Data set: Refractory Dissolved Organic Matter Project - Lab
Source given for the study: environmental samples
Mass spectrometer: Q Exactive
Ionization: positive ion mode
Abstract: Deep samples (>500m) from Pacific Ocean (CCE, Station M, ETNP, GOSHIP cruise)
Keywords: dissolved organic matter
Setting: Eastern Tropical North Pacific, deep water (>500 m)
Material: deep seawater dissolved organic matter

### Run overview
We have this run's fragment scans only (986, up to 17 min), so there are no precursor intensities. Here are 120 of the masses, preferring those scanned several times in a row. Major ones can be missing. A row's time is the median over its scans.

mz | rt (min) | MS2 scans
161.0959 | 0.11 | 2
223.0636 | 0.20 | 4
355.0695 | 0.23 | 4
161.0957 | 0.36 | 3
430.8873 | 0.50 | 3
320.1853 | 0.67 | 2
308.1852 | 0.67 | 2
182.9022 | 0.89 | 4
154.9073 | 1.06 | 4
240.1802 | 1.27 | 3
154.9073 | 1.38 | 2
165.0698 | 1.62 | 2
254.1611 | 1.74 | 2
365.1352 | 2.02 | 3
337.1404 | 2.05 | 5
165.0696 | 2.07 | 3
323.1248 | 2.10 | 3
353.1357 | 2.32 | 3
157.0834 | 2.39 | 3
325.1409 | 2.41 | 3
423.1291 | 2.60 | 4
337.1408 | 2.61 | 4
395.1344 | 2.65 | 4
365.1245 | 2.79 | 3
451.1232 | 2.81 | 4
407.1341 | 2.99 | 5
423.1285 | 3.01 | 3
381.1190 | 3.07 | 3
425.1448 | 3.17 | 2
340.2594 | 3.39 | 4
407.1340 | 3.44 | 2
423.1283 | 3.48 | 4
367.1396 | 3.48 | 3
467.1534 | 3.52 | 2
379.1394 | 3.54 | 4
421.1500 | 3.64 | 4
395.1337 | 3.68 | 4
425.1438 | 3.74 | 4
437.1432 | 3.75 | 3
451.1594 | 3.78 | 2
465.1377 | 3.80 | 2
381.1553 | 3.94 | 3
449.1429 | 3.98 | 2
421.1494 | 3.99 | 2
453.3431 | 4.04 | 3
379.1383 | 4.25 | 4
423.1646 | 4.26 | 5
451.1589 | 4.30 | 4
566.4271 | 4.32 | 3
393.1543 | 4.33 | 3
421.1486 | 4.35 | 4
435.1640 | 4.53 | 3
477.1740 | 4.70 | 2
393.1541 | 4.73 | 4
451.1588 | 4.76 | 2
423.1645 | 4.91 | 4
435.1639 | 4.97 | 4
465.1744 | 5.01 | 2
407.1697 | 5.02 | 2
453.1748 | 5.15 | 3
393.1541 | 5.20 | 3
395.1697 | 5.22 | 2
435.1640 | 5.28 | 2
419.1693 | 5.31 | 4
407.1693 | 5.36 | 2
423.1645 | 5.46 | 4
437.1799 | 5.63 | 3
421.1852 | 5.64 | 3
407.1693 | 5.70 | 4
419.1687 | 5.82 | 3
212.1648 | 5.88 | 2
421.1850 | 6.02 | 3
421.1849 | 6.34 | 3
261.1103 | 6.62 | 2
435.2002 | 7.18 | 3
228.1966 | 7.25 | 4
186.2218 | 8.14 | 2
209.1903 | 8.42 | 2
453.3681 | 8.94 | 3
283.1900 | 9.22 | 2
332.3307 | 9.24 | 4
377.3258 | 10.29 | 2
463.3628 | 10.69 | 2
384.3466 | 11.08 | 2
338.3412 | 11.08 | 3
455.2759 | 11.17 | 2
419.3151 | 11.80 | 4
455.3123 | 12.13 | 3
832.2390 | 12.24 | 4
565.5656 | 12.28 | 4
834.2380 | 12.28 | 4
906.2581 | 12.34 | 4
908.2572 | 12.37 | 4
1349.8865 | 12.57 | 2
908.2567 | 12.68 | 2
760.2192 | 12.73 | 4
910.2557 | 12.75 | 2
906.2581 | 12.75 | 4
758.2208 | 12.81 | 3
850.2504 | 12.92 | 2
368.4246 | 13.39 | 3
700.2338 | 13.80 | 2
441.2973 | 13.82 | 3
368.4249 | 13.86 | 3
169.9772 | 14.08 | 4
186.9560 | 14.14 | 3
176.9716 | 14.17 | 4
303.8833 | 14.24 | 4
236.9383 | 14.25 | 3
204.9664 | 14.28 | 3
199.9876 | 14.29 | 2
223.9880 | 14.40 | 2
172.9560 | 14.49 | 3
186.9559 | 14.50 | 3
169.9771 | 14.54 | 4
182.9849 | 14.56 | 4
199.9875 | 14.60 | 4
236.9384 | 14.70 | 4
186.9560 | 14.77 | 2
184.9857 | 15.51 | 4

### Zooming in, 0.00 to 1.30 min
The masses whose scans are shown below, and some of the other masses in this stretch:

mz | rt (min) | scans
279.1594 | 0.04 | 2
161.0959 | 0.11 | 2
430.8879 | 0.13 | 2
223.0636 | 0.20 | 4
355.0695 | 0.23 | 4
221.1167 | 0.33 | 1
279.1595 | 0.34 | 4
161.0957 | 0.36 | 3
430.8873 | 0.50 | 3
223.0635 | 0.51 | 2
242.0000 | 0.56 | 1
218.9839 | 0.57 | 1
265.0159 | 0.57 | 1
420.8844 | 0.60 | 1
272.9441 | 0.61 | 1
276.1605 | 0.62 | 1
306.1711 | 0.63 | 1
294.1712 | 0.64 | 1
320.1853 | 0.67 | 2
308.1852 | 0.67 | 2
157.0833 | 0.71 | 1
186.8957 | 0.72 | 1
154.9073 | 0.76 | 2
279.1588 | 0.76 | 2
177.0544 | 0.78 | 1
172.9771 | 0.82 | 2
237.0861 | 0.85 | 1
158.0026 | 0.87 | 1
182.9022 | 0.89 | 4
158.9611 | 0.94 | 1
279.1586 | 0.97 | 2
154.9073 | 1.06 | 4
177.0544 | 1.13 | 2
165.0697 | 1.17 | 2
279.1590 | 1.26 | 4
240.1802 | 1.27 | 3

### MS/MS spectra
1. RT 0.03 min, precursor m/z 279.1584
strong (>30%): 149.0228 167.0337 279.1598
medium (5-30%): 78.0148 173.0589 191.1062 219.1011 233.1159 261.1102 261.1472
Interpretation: The ion is C16H23O4+. Likely class: Benzene and substituted derivatives.
Assigned peaks: 149.0228 C8H5O3+ | 167.0337 C8H7O4+ | 191.1062 C12H15O2+ | 219.1011 C13H15O3+ | 233.1159 C14H17O3+ | 261.1472 C16H21O3+ | 279.1598 precursor
Candidates for C16H22O4 [M+H]+, with the chance of each: Dibutyl terephthalate, CCCCOC(=O)c1ccc(C(=O)OCCCC)cc1, p=0.08 | Octyl hydrogen phthalate, CCCCCCCCOC(=O)c1ccccc1C(=O)O, p=0.04 | not listed, p=0.88

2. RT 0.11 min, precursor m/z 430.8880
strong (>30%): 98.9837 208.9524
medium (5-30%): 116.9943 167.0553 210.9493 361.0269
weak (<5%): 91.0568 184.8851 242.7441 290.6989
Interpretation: Reads as inorganic or metal-containing ion.

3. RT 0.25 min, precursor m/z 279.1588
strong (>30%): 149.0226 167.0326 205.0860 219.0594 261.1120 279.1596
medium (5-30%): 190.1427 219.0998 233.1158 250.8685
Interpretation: Neutral losses: C2H6O to 233.1158.

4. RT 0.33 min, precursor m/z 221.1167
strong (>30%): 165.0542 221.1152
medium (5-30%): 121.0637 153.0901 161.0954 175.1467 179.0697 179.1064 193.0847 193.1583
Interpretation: The ion is C13H17O3+.
Assigned peaks: 121.0637 C8H9O+ | 153.0901 C9H13O2+ | 161.0954 C11H13O+ | 165.0542 C9H9O3+ | 179.0697 C10H11O3+ | 179.1064 C11H15O2+ | 193.0847 C11H13O3+ | 221.1152 precursor

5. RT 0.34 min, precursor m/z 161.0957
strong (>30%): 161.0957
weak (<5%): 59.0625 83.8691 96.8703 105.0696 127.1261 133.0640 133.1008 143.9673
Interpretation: The ion is C11H13O+.
Assigned peaks: 105.0696 C8H9+ | 133.0640 C9H9O+ | 133.1008 C10H13+ | 161.0957 precursor

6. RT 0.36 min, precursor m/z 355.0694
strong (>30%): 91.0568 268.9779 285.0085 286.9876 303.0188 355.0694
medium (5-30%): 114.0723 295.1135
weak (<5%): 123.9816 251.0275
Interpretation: Reads as siloxane background ion. This scan alone may not settle the call.

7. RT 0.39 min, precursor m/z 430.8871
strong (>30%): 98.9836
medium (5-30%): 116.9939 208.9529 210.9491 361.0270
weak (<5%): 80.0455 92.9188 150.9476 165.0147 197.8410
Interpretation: Reads as inorganic or metal-containing ion.

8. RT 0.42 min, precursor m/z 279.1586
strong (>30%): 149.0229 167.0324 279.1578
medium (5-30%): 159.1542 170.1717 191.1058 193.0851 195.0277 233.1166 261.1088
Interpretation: The ion is C16H23O4+. Likely class: Benzene and substituted derivatives.
Assigned peaks: 149.0229 C8H5O3+ | 167.0324 C8H7O4+ | 191.1058 C12H15O2+ | 193.0851 C11H13O3+ | 233.1166 C14H17O3+ | 279.1578 precursor
Candidates for C16H22O4 [M+H]+, with the chance of each: Octyl hydrogen phthalate, CCCCCCCCOC(=O)c1ccccc1C(=O)O, p=0.18 | Diisobutyl phthalate, CC(C)COC(=O)c1ccccc1C(=O)OCC(C)C, p=0.05 | Dibutyl phthalate, CCCCOC(=O)c1ccccc1C(=O)OCCCC, p=0.04 | 2-Methyl butyl propyl phthalate, CCCOC(=O)c1ccccc1C(=O)OCC(C)CC, p=0.03 | not listed, p=0.70

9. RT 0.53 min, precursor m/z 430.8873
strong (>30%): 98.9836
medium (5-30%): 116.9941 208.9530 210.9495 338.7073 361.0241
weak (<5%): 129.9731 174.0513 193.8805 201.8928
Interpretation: Reads as inorganic or metal-containing ion.

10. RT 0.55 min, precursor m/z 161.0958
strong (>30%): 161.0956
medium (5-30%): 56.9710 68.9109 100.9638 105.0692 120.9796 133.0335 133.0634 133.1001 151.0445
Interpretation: The ion is C11H13O+. This scan alone may not settle the call.

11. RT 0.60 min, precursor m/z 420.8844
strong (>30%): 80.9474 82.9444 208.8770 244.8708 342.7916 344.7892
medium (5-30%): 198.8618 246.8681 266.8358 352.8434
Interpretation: Reads as inorganic or metal-containing ion.

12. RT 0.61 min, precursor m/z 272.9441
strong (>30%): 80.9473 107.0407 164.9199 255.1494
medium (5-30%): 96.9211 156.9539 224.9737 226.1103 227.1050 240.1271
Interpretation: Reads as inorganic or metal-containing ion. This scan alone may not settle the call.

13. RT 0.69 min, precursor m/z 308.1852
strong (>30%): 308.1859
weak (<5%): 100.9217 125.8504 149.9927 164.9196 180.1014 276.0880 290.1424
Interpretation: Ion formula probably C17H26NO4+. This scan alone may not settle the call.

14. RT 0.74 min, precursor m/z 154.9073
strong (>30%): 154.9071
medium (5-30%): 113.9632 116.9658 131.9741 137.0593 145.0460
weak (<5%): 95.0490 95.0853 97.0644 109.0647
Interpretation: Reads as inorganic or metal-containing ion. This scan alone may not settle the call.

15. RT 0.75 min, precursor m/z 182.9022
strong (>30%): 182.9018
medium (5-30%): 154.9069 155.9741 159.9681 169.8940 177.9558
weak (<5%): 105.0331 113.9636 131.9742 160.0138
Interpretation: Reads as inorganic or metal-containing ion.

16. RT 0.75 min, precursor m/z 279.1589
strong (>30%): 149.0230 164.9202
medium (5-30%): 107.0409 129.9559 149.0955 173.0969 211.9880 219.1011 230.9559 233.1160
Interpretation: Ion C16H23O4+, likely [M+H]+ of C16H22O4; structure open.

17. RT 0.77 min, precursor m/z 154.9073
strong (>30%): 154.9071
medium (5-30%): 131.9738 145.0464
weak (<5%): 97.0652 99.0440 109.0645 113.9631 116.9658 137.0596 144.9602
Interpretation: Reads as inorganic or metal-containing ion. This scan alone may not settle the call.

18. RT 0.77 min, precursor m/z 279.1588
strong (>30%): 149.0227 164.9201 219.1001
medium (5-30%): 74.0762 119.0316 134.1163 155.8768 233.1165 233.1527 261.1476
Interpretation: The ion is C16H23O4+.

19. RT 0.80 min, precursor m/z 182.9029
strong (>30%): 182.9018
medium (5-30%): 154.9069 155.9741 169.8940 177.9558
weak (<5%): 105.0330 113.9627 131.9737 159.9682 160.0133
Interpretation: Reads as inorganic or metal-containing ion.

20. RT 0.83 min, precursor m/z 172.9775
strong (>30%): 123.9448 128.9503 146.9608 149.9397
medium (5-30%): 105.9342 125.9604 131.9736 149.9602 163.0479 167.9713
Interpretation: Reads as inorganic or metal-containing ion.

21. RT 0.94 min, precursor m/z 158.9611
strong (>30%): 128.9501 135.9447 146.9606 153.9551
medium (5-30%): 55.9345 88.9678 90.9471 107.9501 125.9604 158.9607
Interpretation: Reads as inorganic or metal-containing ion.

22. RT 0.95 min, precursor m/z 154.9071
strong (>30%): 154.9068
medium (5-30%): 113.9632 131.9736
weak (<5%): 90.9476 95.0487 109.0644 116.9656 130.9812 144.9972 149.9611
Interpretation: Reads as inorganic or metal-containing ion.

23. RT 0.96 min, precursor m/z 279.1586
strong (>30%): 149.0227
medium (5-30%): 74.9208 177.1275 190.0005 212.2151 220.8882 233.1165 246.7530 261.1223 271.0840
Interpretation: The ion is C16H23O4+.

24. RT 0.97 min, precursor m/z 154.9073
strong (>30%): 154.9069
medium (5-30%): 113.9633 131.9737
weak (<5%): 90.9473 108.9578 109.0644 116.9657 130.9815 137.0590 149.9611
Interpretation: Reads as inorganic or metal-containing ion.

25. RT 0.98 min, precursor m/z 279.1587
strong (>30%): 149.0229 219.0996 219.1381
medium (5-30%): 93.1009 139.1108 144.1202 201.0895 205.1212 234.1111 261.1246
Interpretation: Ion C16H23O4+, likely [M+H]+ of C16H22O4; structure open.

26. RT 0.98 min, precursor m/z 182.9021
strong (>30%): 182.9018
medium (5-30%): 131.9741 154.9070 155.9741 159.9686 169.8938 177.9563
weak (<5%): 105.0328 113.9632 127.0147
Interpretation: Reads as inorganic or metal-containing ion.

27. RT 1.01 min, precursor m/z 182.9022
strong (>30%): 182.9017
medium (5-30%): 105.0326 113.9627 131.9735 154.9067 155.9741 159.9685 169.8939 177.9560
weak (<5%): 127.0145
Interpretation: Reads as inorganic or metal-containing ion.

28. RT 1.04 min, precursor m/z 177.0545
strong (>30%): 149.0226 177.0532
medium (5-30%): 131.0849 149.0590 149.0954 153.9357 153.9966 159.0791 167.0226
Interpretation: [M+H-H2O]+ of C10H10O4; a weak lead is Monoethyl phthalate, CCOC(=O)c1ccccc1C(=O)O or something close to it.
Assigned peaks: 149.0226 C8H5O3+ | 149.0590 C9H9O2+ | 177.0532 precursor
Candidates for C10H10O4 [M+H-H2O]+, with the chance of each: Monoethyl phthalate, CCOC(=O)c1ccccc1C(=O)O, p=0.40 | not listed, p=0.60

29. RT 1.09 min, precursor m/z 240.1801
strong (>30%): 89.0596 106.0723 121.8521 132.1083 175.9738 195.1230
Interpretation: The ion is C10H26NO5+. This scan alone may not settle the call.

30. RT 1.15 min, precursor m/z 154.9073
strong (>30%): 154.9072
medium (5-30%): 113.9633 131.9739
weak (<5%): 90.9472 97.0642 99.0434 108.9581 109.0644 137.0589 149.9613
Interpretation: Reads as inorganic or metal-containing ion.

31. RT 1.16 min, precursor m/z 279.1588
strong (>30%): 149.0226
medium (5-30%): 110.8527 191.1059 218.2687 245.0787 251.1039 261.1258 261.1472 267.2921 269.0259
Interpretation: Ion C16H23O4+, likely [M+H]+ of C16H22O4; structure open. Likely class: Benzene and substituted derivatives.
Assigned peaks: 149.0226 C8H5O3+ | 191.1059 C12H15O2+ | 261.1472 C16H21O3+

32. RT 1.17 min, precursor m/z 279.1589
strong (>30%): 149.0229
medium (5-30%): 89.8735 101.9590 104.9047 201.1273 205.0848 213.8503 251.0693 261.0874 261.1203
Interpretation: [M+H]+ of C16H22O4; a weak lead is Dibutyl phthalate, CCCCOC(=O)c1ccccc1C(=O)OCCCC or something close to it. Likely class: Benzene and substituted derivatives.
Assigned peaks: 149.0229 C8H5O3+ | 201.1273 C14H17O+ | 205.0848 C12H13O3+
Candidates for C16H22O4 [M+H]+, with the chance of each: Dibutyl phthalate, CCCCOC(=O)c1ccccc1C(=O)OCCCC, p=0.44 | Butyl isobutyl phthalate, CCCCOC(=O)c1ccccc1C(=O)OCC(C)C, p=0.08 | Diisobutyl phthalate, CC(C)COC(=O)c1ccccc1C(=O)OCC(C)C, p=0.04 | not listed, p=0.44

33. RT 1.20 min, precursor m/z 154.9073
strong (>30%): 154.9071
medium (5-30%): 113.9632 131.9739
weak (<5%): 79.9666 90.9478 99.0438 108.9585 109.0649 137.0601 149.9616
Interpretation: Reads as inorganic or metal-containing ion.

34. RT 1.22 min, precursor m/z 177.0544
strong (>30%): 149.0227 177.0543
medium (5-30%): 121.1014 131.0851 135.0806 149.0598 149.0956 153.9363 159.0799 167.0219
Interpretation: [M+H-H2O]+ of C10H10O4; a weak lead is Monoethyl phthalate, CCOC(=O)c1ccccc1C(=O)O or something close to it.
Assigned peaks: 149.0227 C8H5O3+ | 149.0598 C9H9O2+ | 177.0543 precursor
Candidates for C10H10O4 [M+H-H2O]+, with the chance of each: Monoethyl phthalate, CCOC(=O)c1ccccc1C(=O)O, p=0.41 | not listed, p=0.59

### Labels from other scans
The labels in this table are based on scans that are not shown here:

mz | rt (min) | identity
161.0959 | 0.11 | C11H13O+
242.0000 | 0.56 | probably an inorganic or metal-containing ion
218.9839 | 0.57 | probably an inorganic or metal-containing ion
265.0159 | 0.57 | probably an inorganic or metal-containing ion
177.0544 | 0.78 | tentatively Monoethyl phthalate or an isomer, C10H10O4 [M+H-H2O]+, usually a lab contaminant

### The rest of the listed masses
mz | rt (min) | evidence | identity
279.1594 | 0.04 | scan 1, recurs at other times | C16H23O4+ (perhaps background, or a peak's tail)
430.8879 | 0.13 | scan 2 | probably an inorganic or metal-containing ion
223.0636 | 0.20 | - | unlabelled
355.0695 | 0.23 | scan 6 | probably a siloxane background ion
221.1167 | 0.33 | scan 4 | C13H17O3+
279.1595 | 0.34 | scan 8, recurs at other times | C16H23O4+ (perhaps background, or a peak's tail)
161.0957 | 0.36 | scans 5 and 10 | C11H13O+
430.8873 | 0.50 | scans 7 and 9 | probably an inorganic or metal-containing ion
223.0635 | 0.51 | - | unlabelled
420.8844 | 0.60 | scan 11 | probably an inorganic or metal-containing ion
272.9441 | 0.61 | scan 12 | probably an inorganic or metal-containing ion
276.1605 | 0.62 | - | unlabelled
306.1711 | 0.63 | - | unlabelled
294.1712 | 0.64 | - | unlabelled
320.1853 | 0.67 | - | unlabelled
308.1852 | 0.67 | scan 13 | tentatively C17H26NO4+
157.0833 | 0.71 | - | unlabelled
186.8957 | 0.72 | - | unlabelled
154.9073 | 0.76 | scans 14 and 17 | probably an inorganic or metal-containing ion
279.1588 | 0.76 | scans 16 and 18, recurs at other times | probably C16H22O4 [M+H]+ (perhaps background, or a peak's tail)
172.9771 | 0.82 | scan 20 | probably an inorganic or metal-containing ion
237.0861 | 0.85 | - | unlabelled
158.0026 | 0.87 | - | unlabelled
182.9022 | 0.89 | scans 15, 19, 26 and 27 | probably an inorganic or metal-containing ion
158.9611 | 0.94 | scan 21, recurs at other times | probably an inorganic or metal-containing ion (perhaps background, or a peak's tail)
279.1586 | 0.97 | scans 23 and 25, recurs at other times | probably C16H22O4 [M+H]+ (perhaps background, or a peak's tail)
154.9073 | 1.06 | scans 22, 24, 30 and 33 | probably an inorganic or metal-containing ion
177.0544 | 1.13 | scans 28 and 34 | tentatively Monoethyl phthalate or an isomer, C10H10O4 [M+H-H2O]+, usually a lab contaminant
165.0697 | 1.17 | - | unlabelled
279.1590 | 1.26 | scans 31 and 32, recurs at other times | tentatively Dibutyl phthalate or an isomer, C16H22O4 [M+H]+, usually a lab contaminant (perhaps background, or a peak's tail)
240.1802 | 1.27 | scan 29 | probably C10H26NO5+